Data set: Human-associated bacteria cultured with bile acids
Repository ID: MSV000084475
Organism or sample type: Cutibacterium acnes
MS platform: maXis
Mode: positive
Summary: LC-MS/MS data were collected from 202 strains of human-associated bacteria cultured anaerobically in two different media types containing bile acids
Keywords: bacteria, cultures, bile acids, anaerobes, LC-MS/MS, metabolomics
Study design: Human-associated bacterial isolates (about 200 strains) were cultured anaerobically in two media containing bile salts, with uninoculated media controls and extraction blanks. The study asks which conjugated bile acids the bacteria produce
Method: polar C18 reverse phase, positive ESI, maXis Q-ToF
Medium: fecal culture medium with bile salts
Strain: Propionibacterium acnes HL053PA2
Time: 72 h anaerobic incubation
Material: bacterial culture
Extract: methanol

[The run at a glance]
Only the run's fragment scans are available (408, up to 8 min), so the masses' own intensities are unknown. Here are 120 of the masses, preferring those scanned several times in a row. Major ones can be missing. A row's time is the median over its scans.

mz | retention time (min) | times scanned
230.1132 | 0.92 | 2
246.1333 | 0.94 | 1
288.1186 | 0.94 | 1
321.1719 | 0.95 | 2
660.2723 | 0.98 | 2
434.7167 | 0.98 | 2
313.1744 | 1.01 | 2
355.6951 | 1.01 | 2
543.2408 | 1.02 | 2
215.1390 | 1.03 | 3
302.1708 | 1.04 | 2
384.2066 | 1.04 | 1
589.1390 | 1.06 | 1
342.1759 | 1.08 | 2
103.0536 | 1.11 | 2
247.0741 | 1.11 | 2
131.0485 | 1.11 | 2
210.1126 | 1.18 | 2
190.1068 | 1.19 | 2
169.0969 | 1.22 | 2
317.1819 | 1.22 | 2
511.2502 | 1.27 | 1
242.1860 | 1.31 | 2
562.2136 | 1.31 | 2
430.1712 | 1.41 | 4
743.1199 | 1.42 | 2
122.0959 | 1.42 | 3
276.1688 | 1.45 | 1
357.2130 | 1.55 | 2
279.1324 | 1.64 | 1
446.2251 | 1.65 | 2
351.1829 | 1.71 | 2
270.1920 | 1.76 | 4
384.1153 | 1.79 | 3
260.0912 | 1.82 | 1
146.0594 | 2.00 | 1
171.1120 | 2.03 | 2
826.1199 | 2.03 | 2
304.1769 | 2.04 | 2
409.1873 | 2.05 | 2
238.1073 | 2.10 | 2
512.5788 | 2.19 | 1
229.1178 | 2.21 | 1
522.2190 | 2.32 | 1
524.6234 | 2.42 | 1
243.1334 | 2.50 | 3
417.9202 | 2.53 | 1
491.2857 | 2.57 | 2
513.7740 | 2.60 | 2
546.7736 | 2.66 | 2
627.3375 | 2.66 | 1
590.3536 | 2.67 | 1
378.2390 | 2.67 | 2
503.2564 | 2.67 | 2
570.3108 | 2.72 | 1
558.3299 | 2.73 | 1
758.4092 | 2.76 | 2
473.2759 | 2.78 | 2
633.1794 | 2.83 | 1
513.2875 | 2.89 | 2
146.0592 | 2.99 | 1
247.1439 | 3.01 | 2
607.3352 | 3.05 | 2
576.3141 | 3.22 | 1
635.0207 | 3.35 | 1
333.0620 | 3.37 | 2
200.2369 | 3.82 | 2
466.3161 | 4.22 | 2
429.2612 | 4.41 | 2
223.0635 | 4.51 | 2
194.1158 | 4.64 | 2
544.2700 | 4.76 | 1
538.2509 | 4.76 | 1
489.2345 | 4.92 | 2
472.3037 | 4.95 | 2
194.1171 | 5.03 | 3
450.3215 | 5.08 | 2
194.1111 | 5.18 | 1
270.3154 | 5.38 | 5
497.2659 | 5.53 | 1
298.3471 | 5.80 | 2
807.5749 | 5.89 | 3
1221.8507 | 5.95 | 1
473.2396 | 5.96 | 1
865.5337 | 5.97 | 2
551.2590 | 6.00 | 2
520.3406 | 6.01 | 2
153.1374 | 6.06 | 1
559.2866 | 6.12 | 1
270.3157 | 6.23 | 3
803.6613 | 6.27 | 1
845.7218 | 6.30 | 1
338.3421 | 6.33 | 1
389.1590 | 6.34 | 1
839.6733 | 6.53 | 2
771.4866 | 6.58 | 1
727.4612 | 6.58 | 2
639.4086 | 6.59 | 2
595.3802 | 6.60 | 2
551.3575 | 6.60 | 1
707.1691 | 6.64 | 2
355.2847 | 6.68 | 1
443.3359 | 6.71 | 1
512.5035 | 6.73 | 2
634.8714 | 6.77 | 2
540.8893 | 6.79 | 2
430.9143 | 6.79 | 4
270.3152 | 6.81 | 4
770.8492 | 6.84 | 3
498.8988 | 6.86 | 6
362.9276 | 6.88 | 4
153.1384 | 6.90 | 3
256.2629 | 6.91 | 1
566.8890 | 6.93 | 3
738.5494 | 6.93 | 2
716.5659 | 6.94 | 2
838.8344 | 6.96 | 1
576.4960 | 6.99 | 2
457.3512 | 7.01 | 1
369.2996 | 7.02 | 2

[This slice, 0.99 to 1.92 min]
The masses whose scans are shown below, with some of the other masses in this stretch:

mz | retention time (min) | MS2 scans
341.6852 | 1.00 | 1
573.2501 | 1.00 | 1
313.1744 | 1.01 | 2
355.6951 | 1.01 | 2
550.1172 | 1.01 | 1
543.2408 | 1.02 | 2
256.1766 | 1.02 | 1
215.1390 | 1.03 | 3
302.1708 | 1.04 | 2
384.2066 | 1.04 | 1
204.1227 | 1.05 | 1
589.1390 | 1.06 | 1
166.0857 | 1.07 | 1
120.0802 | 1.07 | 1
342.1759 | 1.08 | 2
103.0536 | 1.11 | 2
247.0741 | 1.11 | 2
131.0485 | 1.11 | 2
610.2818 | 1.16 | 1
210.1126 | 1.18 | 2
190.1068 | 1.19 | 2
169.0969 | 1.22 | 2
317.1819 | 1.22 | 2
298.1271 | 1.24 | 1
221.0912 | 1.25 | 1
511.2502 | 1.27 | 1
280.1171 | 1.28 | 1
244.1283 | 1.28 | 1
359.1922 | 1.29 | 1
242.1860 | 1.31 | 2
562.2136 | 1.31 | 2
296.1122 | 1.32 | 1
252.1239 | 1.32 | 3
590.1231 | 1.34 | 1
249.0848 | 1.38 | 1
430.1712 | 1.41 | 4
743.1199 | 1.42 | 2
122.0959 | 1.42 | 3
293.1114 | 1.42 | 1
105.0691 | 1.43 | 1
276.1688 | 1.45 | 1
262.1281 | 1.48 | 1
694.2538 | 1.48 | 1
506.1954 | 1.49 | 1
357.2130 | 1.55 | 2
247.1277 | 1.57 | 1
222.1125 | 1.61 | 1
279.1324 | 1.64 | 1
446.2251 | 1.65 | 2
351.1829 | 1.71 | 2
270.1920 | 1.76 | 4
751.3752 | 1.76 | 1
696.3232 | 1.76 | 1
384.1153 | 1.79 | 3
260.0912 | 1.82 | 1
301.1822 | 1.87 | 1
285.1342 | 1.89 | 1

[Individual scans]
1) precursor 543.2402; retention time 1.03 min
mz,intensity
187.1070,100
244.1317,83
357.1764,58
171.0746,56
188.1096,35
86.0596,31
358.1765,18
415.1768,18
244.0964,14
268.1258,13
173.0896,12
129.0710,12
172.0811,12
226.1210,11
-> Likely formula C22H34N6O10 ([M+H]+, ion C22H35N6O10+). This scan alone may not settle the call. Estimated probability 0.85.
Peaks:
415.1768 = C12H27N6O10+
357.1764 = C15H25N4O6+
244.1317 = C15H18NO2+
244.0964 = C14H14NO3+
226.1210 = C15H16NO+
187.1070 = C8H15N2O3+
86.0596 = C4H8NO+

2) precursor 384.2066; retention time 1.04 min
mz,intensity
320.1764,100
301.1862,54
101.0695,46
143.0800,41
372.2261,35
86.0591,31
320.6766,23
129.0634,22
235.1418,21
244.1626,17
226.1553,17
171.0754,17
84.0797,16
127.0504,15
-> By mass alone: 171.0754 C7H11N2O3+, 143.0800 C6H11N2O2+, 86.0591 C4H8NO+, 84.0797 C5H10N+. Possible markers: 84.0797 (lysine or pipecolate immonium).

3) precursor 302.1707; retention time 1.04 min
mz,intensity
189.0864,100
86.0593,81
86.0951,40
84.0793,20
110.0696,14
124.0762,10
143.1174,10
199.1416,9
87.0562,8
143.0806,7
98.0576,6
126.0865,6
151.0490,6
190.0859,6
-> Likely formula C13H23N3O5 ([M+H]+, ion C13H24N3O5+). Estimated probability 0.80.
Peaks:
190.0859 = C11H12NO2+
189.0864 = C7H13N2O4+
151.0490 = C7H7N2O2+
143.1174 = C7H15N2O+
143.0806 = C6H11N2O2+
86.0951 = C5H12N+
86.0593 = C4H8NO+

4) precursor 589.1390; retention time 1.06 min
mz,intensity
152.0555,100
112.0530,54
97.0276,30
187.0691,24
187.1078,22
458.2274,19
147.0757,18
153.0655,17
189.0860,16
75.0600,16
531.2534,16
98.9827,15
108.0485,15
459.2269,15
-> Likely formula C19H25N8O12P ([M+H]+, ion C19H26N8O12P+). Estimated probability 0.74.
Peaks:
187.1078 = C8H15N2O3+
153.0655 = C7H9N2O2+
147.0757 = C5H11N2O3+
98.9827 = H4O4P+
97.0276 = C5H5O2+

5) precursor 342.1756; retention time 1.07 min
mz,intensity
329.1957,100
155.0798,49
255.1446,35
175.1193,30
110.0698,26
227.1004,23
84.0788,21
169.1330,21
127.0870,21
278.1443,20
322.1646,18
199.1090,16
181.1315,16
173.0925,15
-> By mass alone: 169.1330 C9H17N2O+.

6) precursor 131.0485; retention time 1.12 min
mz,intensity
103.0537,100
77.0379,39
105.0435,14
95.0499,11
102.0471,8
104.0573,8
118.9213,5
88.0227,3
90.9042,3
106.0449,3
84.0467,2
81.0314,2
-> Composition C9H7O+; not identified further. This scan alone may not settle the call. Estimated probability 0.97.
Peaks:
103.0537 = C8H7+
77.0379 = C6H5+

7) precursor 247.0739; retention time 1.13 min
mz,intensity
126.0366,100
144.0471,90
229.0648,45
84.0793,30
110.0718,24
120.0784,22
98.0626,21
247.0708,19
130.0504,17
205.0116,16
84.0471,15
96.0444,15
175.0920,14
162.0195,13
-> By mass alone: 96.0444 C5H6NO+.

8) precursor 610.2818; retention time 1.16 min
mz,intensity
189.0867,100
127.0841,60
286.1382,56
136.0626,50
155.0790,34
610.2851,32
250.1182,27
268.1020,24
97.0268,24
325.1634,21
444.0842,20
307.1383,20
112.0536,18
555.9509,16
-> [M+H]+ of C26H39N7O10; a weak lead is NCC(=O)N1CCCC1C(=O)N1CC(O)CC1C(=O)NCC(=O)N1CCCC1C(=O)N1CC(O)CC1C(=O)NCC(=O)O or something close to it. This scan alone may not settle the call. Estimated probability 0.53.
Peaks:
610.2851 = precursor
250.1182 = C12H16N3O3+
155.0790 = C5H9N5O+•
136.0626 = C7H8N2O+•
97.0268 = C3H3N3O+•

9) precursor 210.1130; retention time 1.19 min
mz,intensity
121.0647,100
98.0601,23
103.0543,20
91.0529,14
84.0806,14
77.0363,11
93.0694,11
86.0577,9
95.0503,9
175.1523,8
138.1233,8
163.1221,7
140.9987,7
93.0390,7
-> Likely formula C11H15NO3 ([M+H]+, ion C11H16NO3+). Estimated probability 0.85.
Ranked candidates for C11H15NO3 [M+H]+:
2-hydroxy-N-[2-(4-hydroxyphenyl)ethyl]propanamide, CC(O)C(=O)NCCc1ccc(O)cc1 9%
N-[2-(3-hydroxyphenyl)ethyl]-2-methoxyacetamide, COCC(=O)NCCc1cccc(O)c1 6%
N-[2-(4-hydroxyphenyl)ethyl]-2-methoxyacetamide, COCC(=O)NCCc1ccc(O)cc1 (in silico) 4%
none of these 81%
Peaks:
121.0647 = C8H9O+
103.0543 = C8H7+
98.0601 = C5H8NO+
93.0694 = C7H9+
91.0529 = C7H7+
84.0806 = C5H10N+

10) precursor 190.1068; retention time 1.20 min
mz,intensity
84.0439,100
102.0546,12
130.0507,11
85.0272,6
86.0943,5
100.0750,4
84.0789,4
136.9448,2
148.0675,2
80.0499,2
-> Composition C8H16NO4+; not identified further. Estimated probability 0.97. Class: Carboxylic acids and derivatives. This scan alone may not settle the call.
Peaks:
102.0546 = C4H8NO2+
100.0750 = C5H10NO+
85.0272 = C4H5O2+
84.0439 = C4H6NO+

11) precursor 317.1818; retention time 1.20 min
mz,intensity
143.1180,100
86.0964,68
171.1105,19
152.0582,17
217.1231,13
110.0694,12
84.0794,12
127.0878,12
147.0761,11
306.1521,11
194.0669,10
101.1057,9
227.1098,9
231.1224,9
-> Ion formula probably C13H25N4O5+. Estimated probability 0.53.
Ranked candidates for C13H24N4O5 [M+H]+:
Leu-Gly-Gln, CC(C)CC(N)C(=O)NCC(=O)NC(CCC(N)=O)C(=O)O 5%
Gly-Leu-Gln, CC(C)CC(NC(=O)CN)C(=O)NC(CCC(N)=O)C(=O)O 5%
Ile-Gly-Gln, CCC(C)C(N)C(=O)NCC(=O)NC(CCC(N)=O)C(=O)O 3%
none of these 87%
Peaks:
152.0582 = C7H8N2O2+•
147.0761 = C5H11N2O3+
143.1180 = C7H15N2O+
86.0964 = C5H12N+
84.0794 = C5H10N+

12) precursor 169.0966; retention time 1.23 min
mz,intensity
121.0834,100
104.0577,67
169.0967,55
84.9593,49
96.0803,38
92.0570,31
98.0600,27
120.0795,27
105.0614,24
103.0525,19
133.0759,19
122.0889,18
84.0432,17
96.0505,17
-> Ion formula probably C8H13N2O2+.

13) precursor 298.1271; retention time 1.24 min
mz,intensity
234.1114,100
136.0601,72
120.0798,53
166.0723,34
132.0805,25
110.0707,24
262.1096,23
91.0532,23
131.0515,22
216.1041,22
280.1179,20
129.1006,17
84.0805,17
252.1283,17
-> Likely formula C14H19NO6 ([M+H]+, ion C14H20NO6+). Estimated probability 0.84.
Ranked candidates for C14H19NO6 [M+H]+:
O=C(O)C(Cc1ccccc1)NCC1(O)OCC(O)C1O 38%
O=CC(O)C(O)C(O)CNC(Cc1ccccc1)C(=O)O (in silico) 3%
none of these 59%
Peaks:
280.1179 = C14H18NO5+
234.1114 = C13H16NO3+
136.0601 = C4H10NO4+
132.0805 = C9H10N+
120.0798 = C8H10N+
91.0532 = C7H7+
84.0805 = C5H10N+

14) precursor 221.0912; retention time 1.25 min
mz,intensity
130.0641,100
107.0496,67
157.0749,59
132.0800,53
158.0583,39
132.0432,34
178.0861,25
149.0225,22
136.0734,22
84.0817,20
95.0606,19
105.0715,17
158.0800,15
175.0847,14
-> [M+H]+ of C11H12N2O3; best candidate, uncertain: Oxindolylalanine, NC(CC1C(=O)Nc2ccccc21)C(=O)O. This scan alone may not settle the call. Estimated probability 0.50.
Ranked candidates for C11H12N2O3 [M+H]+:
Oxindolylalanine, NC(CC1C(=O)Nc2ccccc21)C(=O)O 50%
none of these 50%
Peaks:
178.0861 = C10H12NO2+
157.0749 = C10H9N2+
149.0225 = C8H5O3+
132.0800 = C9H10N+
132.0432 = C8H6NO+
130.0641 = C9H8N+
107.0496 = C7H7O+
95.0606 = C5H7N2+

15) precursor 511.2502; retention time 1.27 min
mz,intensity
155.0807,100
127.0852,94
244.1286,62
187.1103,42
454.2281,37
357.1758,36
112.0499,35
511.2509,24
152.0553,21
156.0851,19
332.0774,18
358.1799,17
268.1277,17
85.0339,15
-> Ion formula probably C22H35N6O8+. Estimated probability 0.55.
Ranked candidates for C22H34N6O8 [M+H]+:
CC(NC(=O)C1CCCN1C(=O)CNC(=O)C1CC(O)CN1C(=O)C1CCCN1C(=O)CN)C(=O)O 14%
none of these 86%
Peaks:
511.2509 = precursor
454.2281 = C20H32N5O7+
357.1758 = C15H25N4O6+
268.1277 = C12H18N3O4+
244.1286 = C10H18N3O4+
187.1103 = C13H15O+
155.0807 = C7H11N2O2+
127.0852 = C6H11N2O+
112.0499 = C4H6N3O+

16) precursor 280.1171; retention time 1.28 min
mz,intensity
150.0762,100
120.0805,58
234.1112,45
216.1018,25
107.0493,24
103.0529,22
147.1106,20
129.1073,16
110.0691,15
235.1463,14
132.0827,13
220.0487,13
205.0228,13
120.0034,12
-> Ion formula probably C14H18NO5+. Estimated probability 0.57.
Peaks:
234.1112 = C13H16NO3+
216.1018 = C13H14NO2+
150.0762 = C5H12NO4+
120.0805 = C8H10N+
107.0493 = C7H7O+
103.0529 = C8H7+

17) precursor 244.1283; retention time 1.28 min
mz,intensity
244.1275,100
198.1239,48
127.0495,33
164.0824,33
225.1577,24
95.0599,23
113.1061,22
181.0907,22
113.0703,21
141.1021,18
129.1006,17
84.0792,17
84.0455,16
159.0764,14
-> Composition C10H18N3O4+; not identified further. This scan alone may not settle the call.

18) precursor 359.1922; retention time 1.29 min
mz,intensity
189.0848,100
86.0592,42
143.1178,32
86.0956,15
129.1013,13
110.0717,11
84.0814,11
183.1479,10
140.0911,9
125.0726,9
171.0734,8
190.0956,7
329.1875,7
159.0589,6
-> Ion formula probably C15H27N4O6+. This scan alone may not settle the call. Estimated probability 0.78.
Ranked candidates for C15H26N4O6 [M+H]+:
CCC(C)C(NC(=O)CNC(=O)CNC(=O)C(C)NC(C)=O)C(=O)O (in silico) 8%
COC(=O)C(C)NC(=O)C(C)NC(=O)C(C)NC(=O)C(C)NC(C)=O 3%
none of these 89%
Peaks:
190.0956 = C10H12N3O+
183.1479 = C10H19N2O+
143.1178 = C7H15N2O+
129.1013 = C6H13N2O+
110.0717 = C5H8N3+
86.0956 = C5H12N+
86.0592 = C4H8NO+

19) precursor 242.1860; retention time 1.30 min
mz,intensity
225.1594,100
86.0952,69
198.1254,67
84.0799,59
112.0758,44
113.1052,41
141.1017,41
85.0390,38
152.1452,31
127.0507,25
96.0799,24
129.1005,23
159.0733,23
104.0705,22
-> Ion formula probably C12H24N3O2+. Estimated probability 0.69.
Ranked candidates for C12H23N3O2 [M+H]+:
3-(4-aminobutyl)-6-(2-methylpropyl)piperazine-2,5-dione, CC(C)CC1NC(=O)C(CCCCN)NC1=O 32%
3-(4-aminobutyl)-6-[(2S)-butan-2-yl]piperazine-2,5-dione, CCC(C)C1NC(=O)C(CCCCN)NC1=O (in silico) 5%
none of these 63%
Peaks:
225.1594 = C12H21N2O2+
141.1017 = C7H13N2O+
112.0758 = C6H10NO+
104.0705 = C4H10NO2+
96.0799 = C6H10N+
86.0952 = C5H12N+
85.0390 = C3H5N2O+
84.0799 = C5H10N+

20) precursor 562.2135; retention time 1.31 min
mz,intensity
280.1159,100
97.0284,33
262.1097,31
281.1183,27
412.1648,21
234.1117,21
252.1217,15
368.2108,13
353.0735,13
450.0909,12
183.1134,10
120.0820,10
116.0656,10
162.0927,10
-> Ion formula probably C24H36NO14+. This scan alone may not settle the call. Estimated probability 0.72.
Peaks:
353.0735 = C15H15NO9+•
280.1159 = C14H18NO5+
252.1217 = C13H18NO4+
234.1117 = C13H16NO3+
97.0284 = C5H5O2+

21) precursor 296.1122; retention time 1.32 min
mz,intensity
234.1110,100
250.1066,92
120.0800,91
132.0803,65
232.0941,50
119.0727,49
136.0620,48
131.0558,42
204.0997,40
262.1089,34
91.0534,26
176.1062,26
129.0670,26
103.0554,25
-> Likely formula C14H17NO6 ([M+H]+, ion C14H18NO6+). Estimated probability 0.87.
Ranked candidates for C14H17NO6 [M+H]+:
2-[[(1R)-1-carboxy-2-phenylethyl]amino]pentanedioic acid, O=C(O)CCC(NC(Cc1ccccc1)C(=O)O)C(=O)O 19%
none of these 81%
Peaks:
250.1066 = C13H16NO4+
234.1110 = C13H16NO3+
176.1062 = C11H14NO+
132.0803 = C9H10N+
120.0800 = C8H10N+
119.0727 = C8H9N+•
91.0534 = C7H7+

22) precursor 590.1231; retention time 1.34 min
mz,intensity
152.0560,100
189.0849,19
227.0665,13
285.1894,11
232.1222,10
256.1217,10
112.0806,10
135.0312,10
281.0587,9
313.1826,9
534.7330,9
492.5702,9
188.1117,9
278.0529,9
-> Ion formula probably C19H25N7O13P+. Estimated probability 0.68.
Ranked candidates for C19H24N7O13P [M+H]+:
Nc1nc2c(ncn2C2OC(CO)C(OP(=O)(O)OCC3OC(n4ccc(=O)[nH]c4=O)C(O)C3O)C2O)c(=O)[nH]1 15%
N=c1nc(O)c2ncn(C3OC(COP(=O)(O)OC4C(O)C(CO)OC4n4ccc(O)nc4=O)C(O)C3O)c2[nH]1 14%
Nc1nc2c(ncn2C2OC(COP(=O)(O)OC3C(CO)OC(n4ccc(=O)[nH]c4=O)C3O)C(O)C2O)c(=O)[nH]1 7%
Nc1nc2c(ncn2C2OC(CO)C(OP(=O)(O)OC3C(O)C(CO)OC3n3ccc(=O)[nH]c3=O)C2O)c(=O)[nH]1 3%
Nc1nc2c(ncn2C2OC(CO)C(O)C2OP(=O)(O)OC2C(CO)OC(n3ccc(=O)[nH]c3=O)C2O)c(=O)[nH]1 3%
none of these 58%
Peaks:
152.0560 = C5H6N5O+

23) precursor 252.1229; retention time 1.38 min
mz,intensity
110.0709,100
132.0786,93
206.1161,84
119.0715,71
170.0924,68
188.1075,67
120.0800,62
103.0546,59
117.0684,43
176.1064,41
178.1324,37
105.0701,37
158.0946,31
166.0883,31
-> Likely formula C13H17NO4 ([M+H]+, ion C13H18NO4+).

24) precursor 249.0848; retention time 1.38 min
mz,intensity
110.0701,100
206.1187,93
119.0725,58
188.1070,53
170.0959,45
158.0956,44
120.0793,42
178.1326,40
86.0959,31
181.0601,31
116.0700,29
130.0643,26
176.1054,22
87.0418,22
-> Ion formula probably C10H14N2NaO4+.

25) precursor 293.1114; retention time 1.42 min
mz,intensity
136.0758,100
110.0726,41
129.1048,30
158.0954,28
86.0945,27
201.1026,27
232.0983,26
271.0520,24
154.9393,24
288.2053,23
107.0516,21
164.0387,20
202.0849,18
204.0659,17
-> Ion formula probably C14H17N2O5+. This scan alone may not settle the call.

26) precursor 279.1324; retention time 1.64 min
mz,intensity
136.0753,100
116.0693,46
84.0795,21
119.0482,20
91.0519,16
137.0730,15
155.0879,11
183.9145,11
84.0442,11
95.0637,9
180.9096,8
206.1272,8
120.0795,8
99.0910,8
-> Likely formula C14H18N2O4 ([M+H]+, ion C14H19N2O4+). This scan alone may not settle the call. Estimated probability 0.77.
Ranked candidates for C14H18N2O4 [M+H]+:
tyrosyl-proline, NC(Cc1ccc(O)cc1)C(=O)N1CCCC1C(=O)O 12%
none of these 88%
Peaks:
136.0753 = C8H10NO+
120.0795 = C8H10N+
119.0482 = C8H7O+
116.0693 = C5H10NO2+
99.0910 = C5H11N2+
84.0795 = C5H10N+
84.0442 = C4H6NO+

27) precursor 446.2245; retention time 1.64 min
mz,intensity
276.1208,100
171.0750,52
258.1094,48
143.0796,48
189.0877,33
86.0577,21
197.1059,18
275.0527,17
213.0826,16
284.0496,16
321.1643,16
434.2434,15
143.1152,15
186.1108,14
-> Likely formula C18H31N5O8 ([M+H]+, ion C18H32N5O8+). This scan alone may not settle the call. Estimated probability 0.89.
Peaks:
321.1643 = C13H25N2O7+
276.1208 = C15H18NO4+
258.1094 = C12H18O6+•
213.0826 = C4H13N4O6+
197.1059 = C13H13N2+
189.0877 = C10H11N3O+•
186.1108 = C9H16NO3+
171.0750 = C7H11N2O3+

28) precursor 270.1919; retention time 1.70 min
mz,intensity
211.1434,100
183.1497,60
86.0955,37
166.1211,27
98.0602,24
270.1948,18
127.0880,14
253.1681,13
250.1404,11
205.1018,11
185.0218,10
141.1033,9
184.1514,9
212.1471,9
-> Ion formula probably C12H24N5O2+. Estimated probability 0.61.
Ranked candidates for C12H23N5O2 [M+H]+:
cyclo(L-Leu-Arg), CC(C)CC1NC(=O)C(CCCNC(=N)N)NC1=O 39%
CCC(C)C1NC(=O)C(CCCNC(=N)N)NC1=O (in silico) 3%
none of these 58%
Peaks:
211.1434 = C11H19N2O2+
166.1211 = C10H16NO+
98.0602 = C5H8NO+
86.0955 = C5H12N+

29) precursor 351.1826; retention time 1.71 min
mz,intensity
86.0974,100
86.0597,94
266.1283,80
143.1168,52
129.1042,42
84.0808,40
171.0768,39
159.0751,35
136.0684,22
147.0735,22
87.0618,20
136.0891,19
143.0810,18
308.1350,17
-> Ion formula probably C19H28ClN2O2+. This scan alone may not settle the call.

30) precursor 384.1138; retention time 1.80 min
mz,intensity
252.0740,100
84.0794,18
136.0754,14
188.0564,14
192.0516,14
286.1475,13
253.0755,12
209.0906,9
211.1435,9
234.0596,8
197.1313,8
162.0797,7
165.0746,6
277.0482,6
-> [M+H]+ of C14H17N5O8; best candidate, uncertain: S-N6-succinyladenosine, O=C(O)CC(Nc1ncnc2c1ncn2C1OC(CO)C(O)C1O)C(=O)O. Estimated probability 0.61. Class: Purine nucleosides.
Ranked candidates for C14H17N5O8 [M+H]+:
S-N6-succinyladenosine, O=C(O)CC(Nc1ncnc2c1ncn2C1OC(CO)C(O)C1O)C(=O)O 61%
none of these 39%
Peaks:
252.0740 = C11H12N2O5+•
234.0596 = C8H12NO7+
209.0906 = C10H13N2O3+
192.0516 = C7H6N5O2+
188.0564 = C8H6N5O+
165.0746 = C6H13O5+
136.0754 = C8H10NO+

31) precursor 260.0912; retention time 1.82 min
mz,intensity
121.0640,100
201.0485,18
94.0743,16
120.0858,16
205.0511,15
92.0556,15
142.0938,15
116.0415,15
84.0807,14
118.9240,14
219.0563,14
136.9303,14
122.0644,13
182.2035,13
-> Ion formula probably C14H14NO4+. Much of the strong signal is not assigned to this ion.

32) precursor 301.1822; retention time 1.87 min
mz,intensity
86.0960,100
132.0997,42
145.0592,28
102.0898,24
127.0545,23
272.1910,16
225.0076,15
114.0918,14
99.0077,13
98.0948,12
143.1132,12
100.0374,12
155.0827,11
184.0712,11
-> By mass alone: 99.0077 C4H3O3+, 86.0960 C5H12N+.

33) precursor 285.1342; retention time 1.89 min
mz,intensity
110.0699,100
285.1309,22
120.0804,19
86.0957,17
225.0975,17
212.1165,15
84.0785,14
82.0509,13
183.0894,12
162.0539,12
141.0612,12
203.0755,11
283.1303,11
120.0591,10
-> Likely formula C15H16N4O2 ([M+H]+, ion C15H17N4O2+). This scan alone may not settle the call. Estimated probability 0.74.
Ranked candidates for C15H16N4O2 [M+H]+:
CYCLO(-HIS-PHE), O=C1NC(Cc2cnc[nH]2)C(=O)NC1Cc1ccccc1 28%
none of these 72%
Peaks:
285.1309 = precursor
212.1165 = C13H14N3+
162.0539 = C9H8NO2+
120.0804 = C8H10N+
110.0699 = C5H8N3+
86.0957 = C5H12N+

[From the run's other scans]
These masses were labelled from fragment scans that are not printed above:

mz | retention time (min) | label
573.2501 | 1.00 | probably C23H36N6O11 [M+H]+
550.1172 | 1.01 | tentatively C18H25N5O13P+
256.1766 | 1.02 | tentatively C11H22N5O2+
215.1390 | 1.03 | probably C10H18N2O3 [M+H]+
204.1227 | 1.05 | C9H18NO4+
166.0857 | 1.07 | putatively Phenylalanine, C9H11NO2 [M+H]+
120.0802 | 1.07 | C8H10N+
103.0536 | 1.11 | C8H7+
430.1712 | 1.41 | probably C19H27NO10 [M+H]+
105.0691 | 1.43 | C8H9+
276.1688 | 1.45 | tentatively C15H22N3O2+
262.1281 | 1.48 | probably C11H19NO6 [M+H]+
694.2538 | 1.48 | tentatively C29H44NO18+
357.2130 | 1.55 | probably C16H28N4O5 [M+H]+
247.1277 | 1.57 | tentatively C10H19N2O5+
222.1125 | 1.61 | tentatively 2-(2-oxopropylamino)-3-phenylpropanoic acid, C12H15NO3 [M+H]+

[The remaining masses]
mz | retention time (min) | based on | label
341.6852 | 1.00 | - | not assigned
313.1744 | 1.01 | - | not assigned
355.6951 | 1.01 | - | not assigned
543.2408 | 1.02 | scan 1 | probably C22H34N6O10 [M+H]+
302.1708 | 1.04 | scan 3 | probably C13H23N3O5 [M+H]+
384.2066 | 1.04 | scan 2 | not assigned
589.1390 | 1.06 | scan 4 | probably C19H25N8O12P [M+H]+
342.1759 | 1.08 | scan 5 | not assigned
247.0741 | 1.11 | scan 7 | not assigned
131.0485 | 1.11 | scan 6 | probably C9H7O+
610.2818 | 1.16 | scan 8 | tentatively NCC(=O)N1CCCC1C(=O)N1CC(O)CC1C(=O)NCC(=O)N1CCCC1C(=O)N1CC(O)CC1C(=O)NCC(=O)O or an isomer, C26H39N7O10 [M+H]+
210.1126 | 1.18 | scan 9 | probably C11H15NO3 [M+H]+
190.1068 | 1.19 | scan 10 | probably C8H16NO4+
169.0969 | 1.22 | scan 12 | tentatively C8H13N2O2+
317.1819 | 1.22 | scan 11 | tentatively C13H25N4O5+
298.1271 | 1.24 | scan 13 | probably C14H19NO6 [M+H]+
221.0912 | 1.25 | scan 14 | tentatively Oxindolylalanine, C11H12N2O3 [M+H]+
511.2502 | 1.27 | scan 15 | tentatively C22H35N6O8+
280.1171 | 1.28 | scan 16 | tentatively C14H18NO5+
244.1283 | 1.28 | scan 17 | probably C10H18N3O4+
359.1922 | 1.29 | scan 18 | tentatively C15H27N4O6+
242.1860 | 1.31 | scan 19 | tentatively C12H24N3O2+
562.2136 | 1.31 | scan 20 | tentatively C24H36NO14+
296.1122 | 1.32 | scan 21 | probably C14H17NO6 [M+H]+
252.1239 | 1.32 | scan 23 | probably C13H17NO4 [M+H]+
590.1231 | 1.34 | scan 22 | tentatively C19H25N7O13P+
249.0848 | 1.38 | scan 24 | tentatively C10H14N2NaO4+
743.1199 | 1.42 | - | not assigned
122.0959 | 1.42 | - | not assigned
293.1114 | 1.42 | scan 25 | tentatively C14H17N2O5+
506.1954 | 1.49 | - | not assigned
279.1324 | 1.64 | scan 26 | probably C14H18N2O4 [M+H]+
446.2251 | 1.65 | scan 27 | probably C18H31N5O8 [M+H]+
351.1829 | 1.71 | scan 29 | tentatively C19H28ClN2O2+
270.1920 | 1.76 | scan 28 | tentatively C12H24N5O2+
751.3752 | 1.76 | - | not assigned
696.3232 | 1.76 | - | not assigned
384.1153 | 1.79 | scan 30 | tentatively S-N6-succinyladenosine, C14H17N5O8 [M+H]+
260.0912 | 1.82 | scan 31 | tentatively C14H14NO4+ (the spectrum may be mixed)
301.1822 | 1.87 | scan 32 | not assigned
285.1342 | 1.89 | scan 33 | probably C15H16N4O2 [M+H]+